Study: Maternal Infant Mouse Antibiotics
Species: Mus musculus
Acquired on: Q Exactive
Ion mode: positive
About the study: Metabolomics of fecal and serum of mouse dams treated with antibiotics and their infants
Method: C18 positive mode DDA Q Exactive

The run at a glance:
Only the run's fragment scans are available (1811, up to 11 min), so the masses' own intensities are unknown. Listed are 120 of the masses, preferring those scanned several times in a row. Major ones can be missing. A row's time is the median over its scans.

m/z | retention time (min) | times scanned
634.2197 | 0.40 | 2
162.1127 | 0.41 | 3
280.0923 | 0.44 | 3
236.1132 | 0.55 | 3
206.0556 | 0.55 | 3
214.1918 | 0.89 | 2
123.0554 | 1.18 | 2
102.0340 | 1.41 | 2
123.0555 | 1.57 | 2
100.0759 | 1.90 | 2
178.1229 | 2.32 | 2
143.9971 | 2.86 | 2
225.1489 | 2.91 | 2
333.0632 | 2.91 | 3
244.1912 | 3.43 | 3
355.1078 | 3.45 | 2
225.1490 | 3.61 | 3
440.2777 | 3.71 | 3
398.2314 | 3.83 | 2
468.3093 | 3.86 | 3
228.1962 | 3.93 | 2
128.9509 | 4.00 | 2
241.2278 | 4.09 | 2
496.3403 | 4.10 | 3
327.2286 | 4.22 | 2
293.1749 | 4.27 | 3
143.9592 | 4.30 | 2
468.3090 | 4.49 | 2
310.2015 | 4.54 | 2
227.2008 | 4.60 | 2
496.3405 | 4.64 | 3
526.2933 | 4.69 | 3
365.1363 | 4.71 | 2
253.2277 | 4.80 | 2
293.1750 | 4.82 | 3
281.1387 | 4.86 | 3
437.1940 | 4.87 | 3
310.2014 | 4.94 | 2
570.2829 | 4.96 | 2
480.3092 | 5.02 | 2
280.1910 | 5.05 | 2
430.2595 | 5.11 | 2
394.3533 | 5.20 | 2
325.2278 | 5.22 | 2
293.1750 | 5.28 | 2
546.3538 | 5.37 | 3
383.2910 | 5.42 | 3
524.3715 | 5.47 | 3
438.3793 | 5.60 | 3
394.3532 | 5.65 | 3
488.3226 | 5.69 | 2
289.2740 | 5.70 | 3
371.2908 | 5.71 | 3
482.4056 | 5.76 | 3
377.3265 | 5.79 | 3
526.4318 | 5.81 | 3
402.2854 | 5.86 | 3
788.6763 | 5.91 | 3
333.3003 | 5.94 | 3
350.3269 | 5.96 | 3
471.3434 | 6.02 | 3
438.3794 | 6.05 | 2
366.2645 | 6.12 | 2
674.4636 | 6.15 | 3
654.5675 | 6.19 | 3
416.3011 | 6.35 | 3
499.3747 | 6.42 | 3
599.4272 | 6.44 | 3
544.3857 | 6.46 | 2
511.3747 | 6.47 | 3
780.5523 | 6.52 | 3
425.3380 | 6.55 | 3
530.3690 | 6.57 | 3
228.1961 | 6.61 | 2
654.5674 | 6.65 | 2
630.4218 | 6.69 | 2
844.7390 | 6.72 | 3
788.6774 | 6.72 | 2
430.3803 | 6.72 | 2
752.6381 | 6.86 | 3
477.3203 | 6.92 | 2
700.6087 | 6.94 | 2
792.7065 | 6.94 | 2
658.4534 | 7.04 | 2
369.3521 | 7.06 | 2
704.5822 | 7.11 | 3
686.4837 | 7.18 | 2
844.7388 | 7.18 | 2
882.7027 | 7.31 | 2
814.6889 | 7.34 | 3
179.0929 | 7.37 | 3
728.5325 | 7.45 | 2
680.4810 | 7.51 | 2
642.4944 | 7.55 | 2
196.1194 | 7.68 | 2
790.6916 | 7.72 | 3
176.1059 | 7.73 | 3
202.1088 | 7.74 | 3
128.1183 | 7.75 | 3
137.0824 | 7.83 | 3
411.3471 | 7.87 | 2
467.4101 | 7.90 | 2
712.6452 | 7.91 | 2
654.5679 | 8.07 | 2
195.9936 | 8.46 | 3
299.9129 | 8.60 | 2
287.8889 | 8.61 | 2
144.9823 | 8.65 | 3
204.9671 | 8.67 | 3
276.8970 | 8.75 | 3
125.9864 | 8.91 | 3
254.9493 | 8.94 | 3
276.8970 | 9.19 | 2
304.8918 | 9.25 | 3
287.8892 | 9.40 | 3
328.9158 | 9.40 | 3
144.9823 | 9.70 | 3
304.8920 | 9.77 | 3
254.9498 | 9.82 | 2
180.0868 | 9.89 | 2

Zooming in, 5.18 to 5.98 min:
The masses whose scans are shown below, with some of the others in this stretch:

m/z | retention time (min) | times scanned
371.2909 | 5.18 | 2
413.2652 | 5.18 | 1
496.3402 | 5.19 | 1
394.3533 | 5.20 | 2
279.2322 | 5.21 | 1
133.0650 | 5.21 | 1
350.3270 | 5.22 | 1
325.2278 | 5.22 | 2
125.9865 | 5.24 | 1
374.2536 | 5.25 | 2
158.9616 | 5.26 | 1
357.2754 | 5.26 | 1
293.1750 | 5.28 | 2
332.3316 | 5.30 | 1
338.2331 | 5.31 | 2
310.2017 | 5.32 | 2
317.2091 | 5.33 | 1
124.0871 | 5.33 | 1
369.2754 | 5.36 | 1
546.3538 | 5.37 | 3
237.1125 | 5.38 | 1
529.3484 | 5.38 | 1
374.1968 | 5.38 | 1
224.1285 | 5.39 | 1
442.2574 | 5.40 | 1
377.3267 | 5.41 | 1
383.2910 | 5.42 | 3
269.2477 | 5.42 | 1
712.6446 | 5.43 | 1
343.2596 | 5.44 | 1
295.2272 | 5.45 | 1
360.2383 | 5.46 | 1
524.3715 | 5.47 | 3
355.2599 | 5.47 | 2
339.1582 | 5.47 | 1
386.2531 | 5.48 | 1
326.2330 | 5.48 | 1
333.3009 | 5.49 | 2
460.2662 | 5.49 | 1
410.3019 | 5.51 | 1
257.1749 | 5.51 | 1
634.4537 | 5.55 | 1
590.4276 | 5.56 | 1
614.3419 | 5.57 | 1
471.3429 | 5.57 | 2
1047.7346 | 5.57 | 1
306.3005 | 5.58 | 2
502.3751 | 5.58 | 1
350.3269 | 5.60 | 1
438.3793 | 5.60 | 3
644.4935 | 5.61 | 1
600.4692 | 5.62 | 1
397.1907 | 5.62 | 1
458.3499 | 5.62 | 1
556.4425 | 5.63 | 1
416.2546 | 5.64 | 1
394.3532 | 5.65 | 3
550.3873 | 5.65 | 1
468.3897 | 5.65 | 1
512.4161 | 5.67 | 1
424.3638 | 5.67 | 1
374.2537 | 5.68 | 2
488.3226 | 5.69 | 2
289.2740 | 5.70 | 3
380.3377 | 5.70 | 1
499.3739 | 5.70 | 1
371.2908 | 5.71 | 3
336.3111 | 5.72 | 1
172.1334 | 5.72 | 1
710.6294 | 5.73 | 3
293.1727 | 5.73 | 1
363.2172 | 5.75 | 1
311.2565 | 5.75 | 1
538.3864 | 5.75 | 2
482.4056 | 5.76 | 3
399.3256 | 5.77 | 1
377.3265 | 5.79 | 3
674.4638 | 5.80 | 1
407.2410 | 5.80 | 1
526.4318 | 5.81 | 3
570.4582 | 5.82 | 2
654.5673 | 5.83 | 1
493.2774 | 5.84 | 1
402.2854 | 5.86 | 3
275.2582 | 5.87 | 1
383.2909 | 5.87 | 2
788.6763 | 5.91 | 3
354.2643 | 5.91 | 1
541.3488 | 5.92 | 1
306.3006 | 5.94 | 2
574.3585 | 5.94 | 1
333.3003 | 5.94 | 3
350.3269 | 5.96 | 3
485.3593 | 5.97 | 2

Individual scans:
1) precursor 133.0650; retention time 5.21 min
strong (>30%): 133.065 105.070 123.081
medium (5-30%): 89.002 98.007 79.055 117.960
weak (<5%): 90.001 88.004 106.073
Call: C9H9O+; most likely C9H10O2 as [M+H-H2O]+. No structure assigned. Class: Benzene and substituted derivatives. A better scan would help confirm this.
Assigned peaks: 79.055 C6H7+ | 105.070 C8H9+ | 133.065 C9H9O+ precursor
Candidates for C9H10O2 [M+H-H2O]+, with the chance of each: 3,5-dimethylbenzoic acid, Cc1cc(C)cc(C(=O)O)c1 (0.33) | 4-ethylbenzoic-acid, CCc1ccc(C(=O)O)cc1 (0.10) | 3,4-Dimethylbenzoic acid, Cc1ccc(C(=O)O)cc1C (0.10) | not listed (0.47)

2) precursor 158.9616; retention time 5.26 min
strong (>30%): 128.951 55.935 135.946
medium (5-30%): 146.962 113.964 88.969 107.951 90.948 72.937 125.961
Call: Likely salt cluster ion.

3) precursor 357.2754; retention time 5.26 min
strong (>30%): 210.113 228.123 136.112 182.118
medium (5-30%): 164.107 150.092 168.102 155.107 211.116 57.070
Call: C19H37N2O4+; most likely C19H33NO4 as [M+NH4]+. No structure assigned.
Assigned peaks: 57.070 C4H9+ | 136.112 C9H14N+ | 150.092 C9H12NO+ | 155.107 C9H15O2+ | 164.107 C10H14NO+ | 168.102 C9H14NO2+ | 182.118 C10H16NO2+ | 228.123 C11H18NO4+

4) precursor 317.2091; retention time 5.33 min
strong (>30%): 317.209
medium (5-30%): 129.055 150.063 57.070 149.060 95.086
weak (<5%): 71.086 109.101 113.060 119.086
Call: The ion is C18H30NaO3+. Another ion of the same compound would help confirm this.
Assigned peaks: 57.070 C4H9+ | 71.086 C5H11+ | 95.086 C7H11+ | 109.101 C8H13+ | 113.060 C6H9O2+ | 119.086 C9H11+ | 129.055 C6H9O3+ | 149.060 C9H9O2+ | 317.209 C18H30NaO3+ precursor

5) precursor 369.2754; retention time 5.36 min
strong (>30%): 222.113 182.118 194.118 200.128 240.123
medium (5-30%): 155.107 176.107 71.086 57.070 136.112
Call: Tentative composition C20H37N2O4+.
Assigned peaks: 57.070 C4H9+ | 71.086 C5H11+ | 136.112 C9H14N+ | 155.107 C9H15O2+ | 176.107 C11H14NO+ | 182.118 C10H16NO2+ | 194.118 C11H16NO2+ | 200.128 C10H18NO3+ | 240.123 C12H18NO4+

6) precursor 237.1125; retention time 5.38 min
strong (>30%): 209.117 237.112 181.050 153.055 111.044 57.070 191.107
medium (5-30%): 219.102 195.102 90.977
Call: The ion is C13H17O4+.
Assigned peaks: 57.070 C4H9+ | 111.044 C6H7O2+ | 153.055 C8H9O3+ | 181.050 C9H9O4+ | 191.107 C12H15O2+ | 195.102 C11H15O3+ | 209.117 C12H17O3+ | 219.102 C13H15O3+ | 237.112 C13H17O4+ precursor

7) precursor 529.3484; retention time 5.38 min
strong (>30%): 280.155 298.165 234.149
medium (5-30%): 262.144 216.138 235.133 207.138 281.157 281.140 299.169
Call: C27H49N2O8+; most likely C27H45NO8 as [M+NH4]+. No structure assigned.
Assigned peaks: 207.138 C13H19O2+ | 216.138 C14H18NO+ | 234.149 C14H20NO2+ | 235.133 C14H19O3+ | 262.144 C15H20NO3+ | 280.155 C15H22NO4+ | 298.165 C15H24NO5+

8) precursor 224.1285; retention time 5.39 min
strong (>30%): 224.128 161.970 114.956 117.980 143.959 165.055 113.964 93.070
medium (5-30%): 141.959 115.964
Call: The ion is C12H18NO3+. A better scan would help confirm this. Much of the strong signal is not assigned to this ion.

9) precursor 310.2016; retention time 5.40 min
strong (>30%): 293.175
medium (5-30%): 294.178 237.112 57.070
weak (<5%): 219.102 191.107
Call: C17H28NO4+; most likely C17H24O4 as [M+NH4]+. No structure assigned.
Assigned peaks: 57.070 C4H9+ | 191.107 C12H15O2+ | 237.112 C13H17O4+ | 293.175 C17H25O4+

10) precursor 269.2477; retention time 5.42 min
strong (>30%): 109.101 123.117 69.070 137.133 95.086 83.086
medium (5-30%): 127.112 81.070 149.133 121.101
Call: C17H33O2+; most likely C17H32O2 as [M+H]+. No structure assigned.
Assigned peaks: 69.070 C5H9+ | 81.070 C6H9+ | 83.086 C6H11+ | 95.086 C7H11+ | 109.101 C8H13+ | 121.101 C9H13+ | 123.117 C9H15+ | 127.112 C8H15O+ | 137.133 C10H17+
Candidates for C17H32O2 [M+H]+, with the chance of each: CC(O)CC1C(C)(O)CCC2C(C)(C)CCCC21C (0.16) | not listed (0.84)

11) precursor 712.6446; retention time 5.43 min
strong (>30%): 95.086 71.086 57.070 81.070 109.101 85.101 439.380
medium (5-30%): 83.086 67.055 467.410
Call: Level 3: TG 40:0 | C43H82O6 | [M+NH4]+. Only the total of carbons and double bonds is known.
Assigned peaks: 57.070 C4H9+ | 67.055 C5H7+ | 71.086 C5H11+ | 81.070 C6H9+ | 83.086 C6H11+ | 85.101 C6H13+ | 95.086 C7H11+ | 109.101 C8H13+ | 439.380 C27H51O4+ | 467.410 C29H55O4+

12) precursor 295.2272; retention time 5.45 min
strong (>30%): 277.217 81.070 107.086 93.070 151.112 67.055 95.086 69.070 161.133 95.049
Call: C18H31O3+; most likely C18H30O3 as [M+H]+. No structure assigned. Class: Fatty Acyls.
Assigned peaks: 67.055 C5H7+ | 69.070 C5H9+ | 81.070 C6H9+ | 93.070 C7H9+ | 95.049 C6H7O+ | 95.086 C7H11+ | 107.086 C8H11+ | 151.112 C10H15O+ | 161.133 C12H17+ | 277.217 C18H29O2+

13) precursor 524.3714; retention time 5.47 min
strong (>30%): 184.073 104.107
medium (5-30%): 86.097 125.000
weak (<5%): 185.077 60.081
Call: Lipid: LPC 18:0 (C26H54NO7P, [M+H]+).
Assigned peaks: 60.081 C3H10N+ | 86.097 C5H12N+ | 104.107 C5H14NO+ | 125.000 C2H6O4P+ | 184.073 C5H15NO4P+

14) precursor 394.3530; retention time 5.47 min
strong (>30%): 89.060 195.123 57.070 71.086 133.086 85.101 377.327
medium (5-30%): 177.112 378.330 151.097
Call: C21H48NO5+; most likely C21H44O5 as [M+NH4]+. No structure assigned. Class: Organooxygen compounds.
Assigned peaks: 57.070 C4H9+ | 71.086 C5H11+ | 85.101 C6H13+ | 151.097 C6H15O4+ | 195.123 C8H19O5+ | 377.327 C21H45O5+

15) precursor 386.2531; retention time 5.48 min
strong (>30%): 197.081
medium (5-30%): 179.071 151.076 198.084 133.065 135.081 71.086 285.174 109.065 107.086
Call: C20H36NO6+; most likely C20H32O6 as [M+NH4]+. No structure assigned.
Assigned peaks: 71.086 C5H11+ | 107.086 C8H11+ | 109.065 C7H9O+ | 133.065 C9H9O+ | 135.081 C9H11O+ | 151.076 C9H11O2+ | 179.071 C10H11O3+ | 197.081 C10H13O4+

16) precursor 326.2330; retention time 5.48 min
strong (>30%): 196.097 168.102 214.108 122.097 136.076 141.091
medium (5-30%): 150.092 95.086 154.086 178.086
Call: C18H32NO4+; most likely C18H31NO4 as [M+H]+. No structure assigned.
Assigned peaks: 95.086 C7H11+ | 122.097 C8H12N+ | 136.076 C8H10NO+ | 141.091 C8H13O2+ | 150.092 C9H12NO+ | 154.086 C8H12NO2+ | 168.102 C9H14NO2+ | 178.086 C10H12NO2+ | 196.097 C10H14NO3+ | 214.108 C10H16NO4+

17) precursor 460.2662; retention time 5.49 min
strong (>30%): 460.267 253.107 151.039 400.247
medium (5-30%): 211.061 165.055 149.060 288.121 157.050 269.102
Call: Fragments with one fitting formula: 157.050 C7H9O4+.

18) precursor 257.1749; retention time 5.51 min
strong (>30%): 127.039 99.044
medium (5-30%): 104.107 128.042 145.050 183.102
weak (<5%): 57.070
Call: C14H25O4+; most likely C14H24O4 as [M+H]+. No structure assigned.
Assigned peaks: 57.070 C4H9+ | 99.044 C5H7O2+ | 127.039 C6H7O3+ | 145.050 C6H9O4+ | 183.102 C10H15O3+

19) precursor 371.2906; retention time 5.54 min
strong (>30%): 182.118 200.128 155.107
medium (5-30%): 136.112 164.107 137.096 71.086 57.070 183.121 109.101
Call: C20H39N2O4+; most likely C20H35NO4 as [M+NH4]+. No structure assigned. Class: Fatty Acyls.
Assigned peaks: 57.070 C4H9+ | 71.086 C5H11+ | 109.101 C8H13+ | 136.112 C9H14N+ | 137.096 C9H13O+ | 155.107 C9H15O2+ | 164.107 C10H14NO+ | 182.118 C10H16NO2+ | 200.128 C10H18NO3+

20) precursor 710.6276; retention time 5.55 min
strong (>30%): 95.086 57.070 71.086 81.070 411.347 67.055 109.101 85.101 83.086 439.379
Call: Level 3: TG 40:1 | C43H80O6 | [M+NH4]+.
Assigned peaks: 57.070 C4H9+ | 67.055 C5H7+ | 71.086 C5H11+ | 81.070 C6H9+ | 83.086 C6H11+ | 85.101 C6H13+ | 95.086 C7H11+ | 109.101 C8H13+ | 411.347 C25H47O4+ | 439.379 C27H51O4+

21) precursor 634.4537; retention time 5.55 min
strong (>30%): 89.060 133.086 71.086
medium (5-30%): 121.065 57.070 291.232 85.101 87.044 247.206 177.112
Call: The ion is C33H64NO10+.
Assigned peaks: 57.070 C4H9+ | 71.086 C5H11+ | 85.101 C6H13+ | 87.044 C4H7O2+ | 89.060 C4H9O2+ | 121.065 C8H9O+ | 133.086 C6H13O3+ | 177.112 C8H17O4+ | 247.206 C17H27O+ | 291.232 C19H31O2+

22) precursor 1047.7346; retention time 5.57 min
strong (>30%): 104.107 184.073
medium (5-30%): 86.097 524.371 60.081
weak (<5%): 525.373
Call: The ion is C52H109N2O14P2+. Class: Glycerophospholipids.
Assigned peaks: 60.081 C3H10N+ | 86.097 C5H12N+ | 104.107 C5H14NO+ | 184.073 C5H15NO4P+

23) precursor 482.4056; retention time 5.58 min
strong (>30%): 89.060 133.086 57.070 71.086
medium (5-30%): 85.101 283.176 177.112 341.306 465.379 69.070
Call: C25H56NO7+; most likely C25H52O7 as [M+NH4]+. No structure assigned. Class: Organooxygen compounds.
Assigned peaks: 57.070 C4H9+ | 69.070 C5H9+ | 71.086 C5H11+ | 85.101 C6H13+ | 283.176 C12H27O7+ | 465.379 C25H53O7+

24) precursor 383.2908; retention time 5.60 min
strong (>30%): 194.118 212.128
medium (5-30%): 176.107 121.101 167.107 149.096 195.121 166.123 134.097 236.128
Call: C21H39N2O4+; most likely C21H35NO4 as [M+NH4]+. No structure assigned.
Assigned peaks: 121.101 C9H13+ | 134.097 C9H12N+ | 149.096 C10H13O+ | 166.123 C10H16NO+ | 167.107 C10H15O2+ | 176.107 C11H14NO+ | 194.118 C11H16NO2+ | 212.128 C11H18NO3+

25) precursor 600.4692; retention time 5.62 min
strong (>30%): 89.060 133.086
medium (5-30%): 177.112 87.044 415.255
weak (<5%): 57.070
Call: [M+NH4]+ of C30H62O10; probably Polidocanol, CCCCCCCCCCCCOCCOCCOCCOCCOCCOCCOCCOCCOCCO or a near isomer. Class: Organooxygen compounds.
Assigned peaks: 57.070 C4H9+ | 87.044 C4H7O2+ | 89.060 C4H9O2+ | 133.086 C6H13O3+ | 177.112 C8H17O4+ | 415.255 C18H39O10+

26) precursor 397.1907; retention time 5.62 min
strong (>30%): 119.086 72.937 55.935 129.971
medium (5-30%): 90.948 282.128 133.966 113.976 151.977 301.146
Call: Fragments with one fitting formula: 119.086 C9H11+.

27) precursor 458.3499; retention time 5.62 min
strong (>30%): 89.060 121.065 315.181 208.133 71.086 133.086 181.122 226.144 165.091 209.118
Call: The ion is C25H48NO6+. Class: Benzene and substituted derivatives.
Assigned peaks: 71.086 C5H11+ | 121.065 C8H9O+ | 165.091 C10H13O2+ | 181.122 C11H17O2+ | 208.133 C12H18NO2+ | 209.118 C12H17O3+ | 226.144 C12H20NO3+ | 315.181 C16H27O6+

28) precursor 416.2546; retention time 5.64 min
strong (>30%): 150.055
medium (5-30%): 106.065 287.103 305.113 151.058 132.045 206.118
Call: C23H34N3O4+; most likely C23H30N2O4 as [M+NH4]+. No structure assigned. Class: Benzene and substituted derivatives.
Assigned peaks: 106.065 C7H8N+ | 132.045 C8H6NO+ | 150.055 C8H8NO2+ | 206.118 C12H16NO2+ | 287.103 C15H15N2O4+
Candidates for C23H30N2O4 [M+NH4]+, with the chance of each: CC(C)COC(=O)Nc1ccc(Cc2ccc(NC(=O)OCC(C)C)cc2)cc1 (0.10) | CC(C)(C)OC(=O)Nc1ccc(Cc2ccc(NC(=O)OC(C)(C)C)cc2)cc1 (0.09) | CCC(C)OC(=O)Nc1ccc(Cc2ccc(NC(=O)OC(C)CC)cc2)cc1 (0.06) | CCCCOC(=O)Nc1ccc(Cc2ccc(NC(=O)OCCCC)cc2)cc1 (0.05) | CC(C)(C)OC(=O)c1cc(Cc2ccc(N)c(C(=O)OC(C)(C)C)c2)ccc1N (0.03) | not listed (0.67)

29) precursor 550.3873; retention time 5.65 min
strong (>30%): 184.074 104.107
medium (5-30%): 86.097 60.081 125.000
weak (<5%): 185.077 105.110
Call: [M+H]+ of LPC 20:1, C28H56NO7P (rule-based lipid annotation). Double-bond position and branching are not determined.
Assigned peaks: 60.081 C3H10N+ | 86.097 C5H12N+ | 104.107 C5H14NO+ | 125.000 C2H6O4P+ | 184.074 C5H15NO4P+

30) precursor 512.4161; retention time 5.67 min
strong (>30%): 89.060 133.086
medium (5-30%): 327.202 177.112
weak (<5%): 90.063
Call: C26H58NO8+; most likely C26H54O8 as [M+NH4]+. No structure assigned. Class: Organooxygen compounds.
Assigned peaks: 89.060 C4H9O2+ | 133.086 C6H13O3+ | 177.112 C8H17O4+ | 327.202 C14H31O8+

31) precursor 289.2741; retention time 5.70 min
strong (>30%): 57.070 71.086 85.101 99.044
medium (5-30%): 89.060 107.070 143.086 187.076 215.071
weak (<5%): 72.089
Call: C17H37O3+; most likely C17H36O3 as [M+H]+. No structure assigned. Class: Organooxygen compounds.
Assigned peaks: 57.070 C4H9+ | 71.086 C5H11+ | 85.101 C6H13+ | 107.070 C4H11O3+
Candidates for C17H36O3 [M+H]+, with the chance of each: 2-(2-tridecoxyethoxy)ethanol, CCCCCCCCCCCCCOCCOCCO (0.49) | 2-[2-(11-methyldodecoxy)ethoxy]ethanol, CC(C)CCCCCCCCCCOCCOCCO (0.06) | CCC(C)CCCCCCCCCOCCOCCO (in silico) (0.03) | not listed (0.42)

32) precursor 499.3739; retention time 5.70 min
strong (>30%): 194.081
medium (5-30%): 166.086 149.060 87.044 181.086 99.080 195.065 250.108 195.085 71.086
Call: Fragments with one fitting formula: 99.080 C6H11O+, 87.044 C4H7O2+, 71.086 C5H11+. Ranked ion formulas (unconfirmed): C27H51N2O6+ 0.40.

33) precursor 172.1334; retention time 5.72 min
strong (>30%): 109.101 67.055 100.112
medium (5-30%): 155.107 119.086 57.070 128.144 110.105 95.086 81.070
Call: The ion is C9H18NO2+.
Assigned peaks: 57.070 C4H9+ | 67.055 C5H7+ | 81.070 C6H9+ | 95.086 C7H11+ | 109.101 C8H13+ | 119.086 C9H11+ | 155.107 C9H15O2+

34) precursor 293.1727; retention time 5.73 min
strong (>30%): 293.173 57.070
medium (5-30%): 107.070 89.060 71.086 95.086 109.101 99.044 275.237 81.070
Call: Likely inorganic or metal-containing ion. A better scan would help confirm this.

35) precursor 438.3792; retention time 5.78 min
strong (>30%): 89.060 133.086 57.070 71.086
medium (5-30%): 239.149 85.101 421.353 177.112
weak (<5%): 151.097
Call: C23H52NO6+; most likely C23H48O6 as [M+NH4]+. No structure assigned. Class: Organooxygen compounds.
Assigned peaks: 57.070 C4H9+ | 71.086 C5H11+ | 85.101 C6H13+ | 151.097 C6H15O4+ | 239.149 C10H23O6+ | 421.353 C23H49O6+

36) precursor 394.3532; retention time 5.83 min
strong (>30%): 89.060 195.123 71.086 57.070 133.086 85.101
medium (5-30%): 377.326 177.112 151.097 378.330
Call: C21H48NO5+; most likely C21H44O5 as [M+NH4]+. No structure assigned. Class: Organooxygen compounds.
Assigned peaks: 57.070 C4H9+ | 71.086 C5H11+ | 85.101 C6H13+ | 151.097 C6H15O4+ | 195.123 C8H19O5+ | 377.326 C21H45O5+

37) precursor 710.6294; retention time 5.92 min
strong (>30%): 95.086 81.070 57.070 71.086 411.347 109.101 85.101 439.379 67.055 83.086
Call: Lipid: TG 40:1 (C43H80O6, [M+NH4]+).
Assigned peaks: 57.070 C4H9+ | 67.055 C5H7+ | 71.086 C5H11+ | 81.070 C6H9+ | 83.086 C6H11+ | 85.101 C6H13+ | 95.086 C7H11+ | 109.101 C8H13+ | 411.347 C25H47O4+ | 439.379 C27H51O4+

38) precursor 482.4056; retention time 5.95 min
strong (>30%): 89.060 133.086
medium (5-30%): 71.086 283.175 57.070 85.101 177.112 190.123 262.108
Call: C25H56NO7+; most likely C25H52O7 as [M+NH4]+. No structure assigned. Class: Organooxygen compounds.
Assigned peaks: 57.070 C4H9+ | 71.086 C5H11+ | 85.101 C6H13+ | 190.123 C12H16NO+ | 283.175 C12H27O7+
Candidates for C25H52O7 [M+NH4]+, with the chance of each: CCCCCCCCCCCCCOCCOCCOCCOCCOCCOCCO (0.28) | CCCCCCCCCCCC(C)OCCOCCOCCOCCOCCOCCO (in silico) (0.06) | not listed (0.66)

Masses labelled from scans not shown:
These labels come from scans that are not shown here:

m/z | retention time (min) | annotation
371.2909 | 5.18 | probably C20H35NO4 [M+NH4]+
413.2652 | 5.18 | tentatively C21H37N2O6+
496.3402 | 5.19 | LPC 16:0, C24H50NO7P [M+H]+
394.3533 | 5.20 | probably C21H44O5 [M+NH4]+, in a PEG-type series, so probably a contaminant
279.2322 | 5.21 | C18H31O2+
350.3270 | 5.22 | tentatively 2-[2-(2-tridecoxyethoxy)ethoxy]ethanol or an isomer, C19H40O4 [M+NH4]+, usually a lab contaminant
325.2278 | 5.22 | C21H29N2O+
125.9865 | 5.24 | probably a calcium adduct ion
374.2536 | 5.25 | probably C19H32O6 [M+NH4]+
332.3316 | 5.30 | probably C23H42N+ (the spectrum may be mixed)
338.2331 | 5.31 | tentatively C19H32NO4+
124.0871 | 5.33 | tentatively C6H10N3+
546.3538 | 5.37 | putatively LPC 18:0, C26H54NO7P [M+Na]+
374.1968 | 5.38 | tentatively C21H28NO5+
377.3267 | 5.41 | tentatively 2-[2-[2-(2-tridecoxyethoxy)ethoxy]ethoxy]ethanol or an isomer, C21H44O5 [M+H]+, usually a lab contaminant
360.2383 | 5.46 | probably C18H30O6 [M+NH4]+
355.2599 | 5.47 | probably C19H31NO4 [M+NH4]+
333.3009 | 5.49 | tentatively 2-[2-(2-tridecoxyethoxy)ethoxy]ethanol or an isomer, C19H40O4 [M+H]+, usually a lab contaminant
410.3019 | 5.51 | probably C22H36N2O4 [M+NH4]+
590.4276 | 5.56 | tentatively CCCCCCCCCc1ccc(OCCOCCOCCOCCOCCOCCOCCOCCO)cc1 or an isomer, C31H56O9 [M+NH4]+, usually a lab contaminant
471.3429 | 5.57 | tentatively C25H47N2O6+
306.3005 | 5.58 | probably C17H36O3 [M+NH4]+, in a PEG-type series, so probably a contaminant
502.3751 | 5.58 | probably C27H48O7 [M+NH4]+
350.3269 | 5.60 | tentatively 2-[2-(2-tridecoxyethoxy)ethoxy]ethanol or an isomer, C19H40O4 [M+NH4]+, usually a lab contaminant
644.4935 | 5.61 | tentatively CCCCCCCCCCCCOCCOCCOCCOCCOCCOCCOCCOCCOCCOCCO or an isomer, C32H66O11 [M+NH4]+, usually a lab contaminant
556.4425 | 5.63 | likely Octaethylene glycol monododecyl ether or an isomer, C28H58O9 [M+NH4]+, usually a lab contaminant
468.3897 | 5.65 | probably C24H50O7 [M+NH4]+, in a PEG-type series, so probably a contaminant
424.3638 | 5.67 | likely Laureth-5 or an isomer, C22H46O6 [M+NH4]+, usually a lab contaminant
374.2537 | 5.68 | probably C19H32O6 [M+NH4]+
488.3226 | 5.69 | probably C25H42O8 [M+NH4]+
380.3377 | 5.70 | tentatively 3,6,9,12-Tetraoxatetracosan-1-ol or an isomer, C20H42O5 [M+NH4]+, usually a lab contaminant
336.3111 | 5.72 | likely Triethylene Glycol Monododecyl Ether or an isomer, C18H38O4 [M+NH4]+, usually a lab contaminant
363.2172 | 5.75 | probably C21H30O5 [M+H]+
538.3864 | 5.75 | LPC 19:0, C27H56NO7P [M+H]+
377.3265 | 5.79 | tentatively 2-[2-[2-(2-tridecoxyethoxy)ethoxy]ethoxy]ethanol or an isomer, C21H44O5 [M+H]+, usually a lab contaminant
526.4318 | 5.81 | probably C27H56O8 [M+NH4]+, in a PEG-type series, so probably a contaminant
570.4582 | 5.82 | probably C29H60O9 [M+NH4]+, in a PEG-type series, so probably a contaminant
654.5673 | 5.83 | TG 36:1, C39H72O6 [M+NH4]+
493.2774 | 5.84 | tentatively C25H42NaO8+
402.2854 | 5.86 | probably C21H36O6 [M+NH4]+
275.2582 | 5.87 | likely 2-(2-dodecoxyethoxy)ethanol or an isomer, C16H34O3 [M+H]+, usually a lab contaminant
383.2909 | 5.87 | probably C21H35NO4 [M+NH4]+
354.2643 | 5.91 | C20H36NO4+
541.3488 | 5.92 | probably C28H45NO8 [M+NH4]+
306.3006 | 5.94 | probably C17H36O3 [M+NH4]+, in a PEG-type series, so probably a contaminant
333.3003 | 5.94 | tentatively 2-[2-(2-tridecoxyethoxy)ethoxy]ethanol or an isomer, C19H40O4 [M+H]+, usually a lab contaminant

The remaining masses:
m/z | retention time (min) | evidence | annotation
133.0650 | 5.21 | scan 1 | probably C9H10O2 [M+H-H2O]+
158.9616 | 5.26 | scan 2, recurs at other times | probably a salt cluster ion (perhaps background, or a peak's tail)
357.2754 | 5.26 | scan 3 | probably C19H33NO4 [M+NH4]+
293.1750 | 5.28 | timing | probably [M+H]+ of the molecule that gives 310.2017 (C17H24O4)
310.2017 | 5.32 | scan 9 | probably C17H24O4 [M+NH4]+
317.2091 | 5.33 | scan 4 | probably C18H30NaO3+
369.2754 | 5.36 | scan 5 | tentatively C20H37N2O4+
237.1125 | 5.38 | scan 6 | C13H17O4+
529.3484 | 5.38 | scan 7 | probably C27H45NO8 [M+NH4]+
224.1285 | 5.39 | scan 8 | probably C12H18NO3+ (the spectrum may be mixed)
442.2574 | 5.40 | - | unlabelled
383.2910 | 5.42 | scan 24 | probably C21H35NO4 [M+NH4]+
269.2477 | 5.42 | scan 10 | probably C17H32O2 [M+H]+
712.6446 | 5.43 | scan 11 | TG 40:0, C43H82O6 [M+NH4]+
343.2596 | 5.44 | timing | probably [M+NH4]+ of the molecule that gives 326.2330 (C18H31NO4)
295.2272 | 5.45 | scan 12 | probably C18H30O3 [M+H]+
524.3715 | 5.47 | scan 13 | LPC 18:0, C26H54NO7P [M+H]+
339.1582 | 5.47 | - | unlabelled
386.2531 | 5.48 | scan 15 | probably C20H32O6 [M+NH4]+
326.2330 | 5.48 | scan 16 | probably C18H31NO4 [M+H]+
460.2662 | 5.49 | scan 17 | unlabelled
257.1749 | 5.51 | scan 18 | probably C14H24O4 [M+H]+
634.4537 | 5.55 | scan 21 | C33H64NO10+
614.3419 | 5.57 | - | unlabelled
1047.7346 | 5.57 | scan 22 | C52H109N2O14P2+
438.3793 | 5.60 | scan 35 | probably C23H48O6 [M+NH4]+, in a PEG-type series, so probably a contaminant
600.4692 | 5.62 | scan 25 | likely Polidocanol or an isomer, C30H62O10 [M+NH4]+, usually a lab contaminant
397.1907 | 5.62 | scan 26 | unlabelled
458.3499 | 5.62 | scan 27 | C25H48NO6+
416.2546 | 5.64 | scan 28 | probably C23H30N2O4 [M+NH4]+
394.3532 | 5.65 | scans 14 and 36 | probably C21H44O5 [M+NH4]+, in a PEG-type series, so probably a contaminant
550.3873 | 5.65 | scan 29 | LPC 20:1, C28H56NO7P [M+H]+
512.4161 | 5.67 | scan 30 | probably C26H54O8 [M+NH4]+, in a PEG-type series, so probably a contaminant
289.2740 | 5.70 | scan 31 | probably C17H36O3 [M+H]+
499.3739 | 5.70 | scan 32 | unlabelled
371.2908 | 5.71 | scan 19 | probably C20H35NO4 [M+NH4]+
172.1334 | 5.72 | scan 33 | C9H18NO2+
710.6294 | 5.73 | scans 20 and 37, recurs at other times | TG 40:1, C43H80O6 [M+NH4]+ (perhaps background, or a peak's tail)
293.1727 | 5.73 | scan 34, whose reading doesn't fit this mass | unlabelled
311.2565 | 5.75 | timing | probably [M+Na]+ of the molecule that gives 289.2740 (C17H36O3)
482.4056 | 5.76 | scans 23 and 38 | probably C25H52O7 [M+NH4]+, in a PEG-type series, so probably a contaminant
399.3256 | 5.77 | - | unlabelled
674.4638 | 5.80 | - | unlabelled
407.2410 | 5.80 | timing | probably [M+Na]+ of the molecule that gives 402.2854 (C21H36O6)
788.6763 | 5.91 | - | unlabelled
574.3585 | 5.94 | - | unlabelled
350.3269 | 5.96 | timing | probably [M+NH4]+ of the molecule that gives 333.3003 (tentatively 2-[2-(2-tridecoxyethoxy)ethoxy]ethanol or an isomer), usually a lab contaminant
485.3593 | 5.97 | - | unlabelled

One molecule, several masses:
- At 5.32 min, 2 masses probably come from one molecule, C17H24O4: 310.2017 [M+NH4]+ and 293.1750 [M+H]+.
- At 5.48 min, 2 masses probably come from one molecule, C18H31NO4: 326.2330 [M+H]+ and 343.2596 [M+NH4]+.
- At 5.70 min, 2 masses probably come from one molecule, C17H36O3: 289.2740 [M+H]+ and 311.2565 [M+Na]+.
- At 5.86 min, 2 masses probably come from one molecule, C21H36O6: 402.2854 [M+NH4]+ and 407.2410 [M+Na]+.
- At 5.94 min, 2 masses probably come from one molecule, tentatively 2-[2-(2-tridecoxyethoxy)ethoxy]ethanol or an isomer (C19H40O4), usually a lab contaminant: 333.3003 [M+H]+ and 350.3269 [M+NH4]+.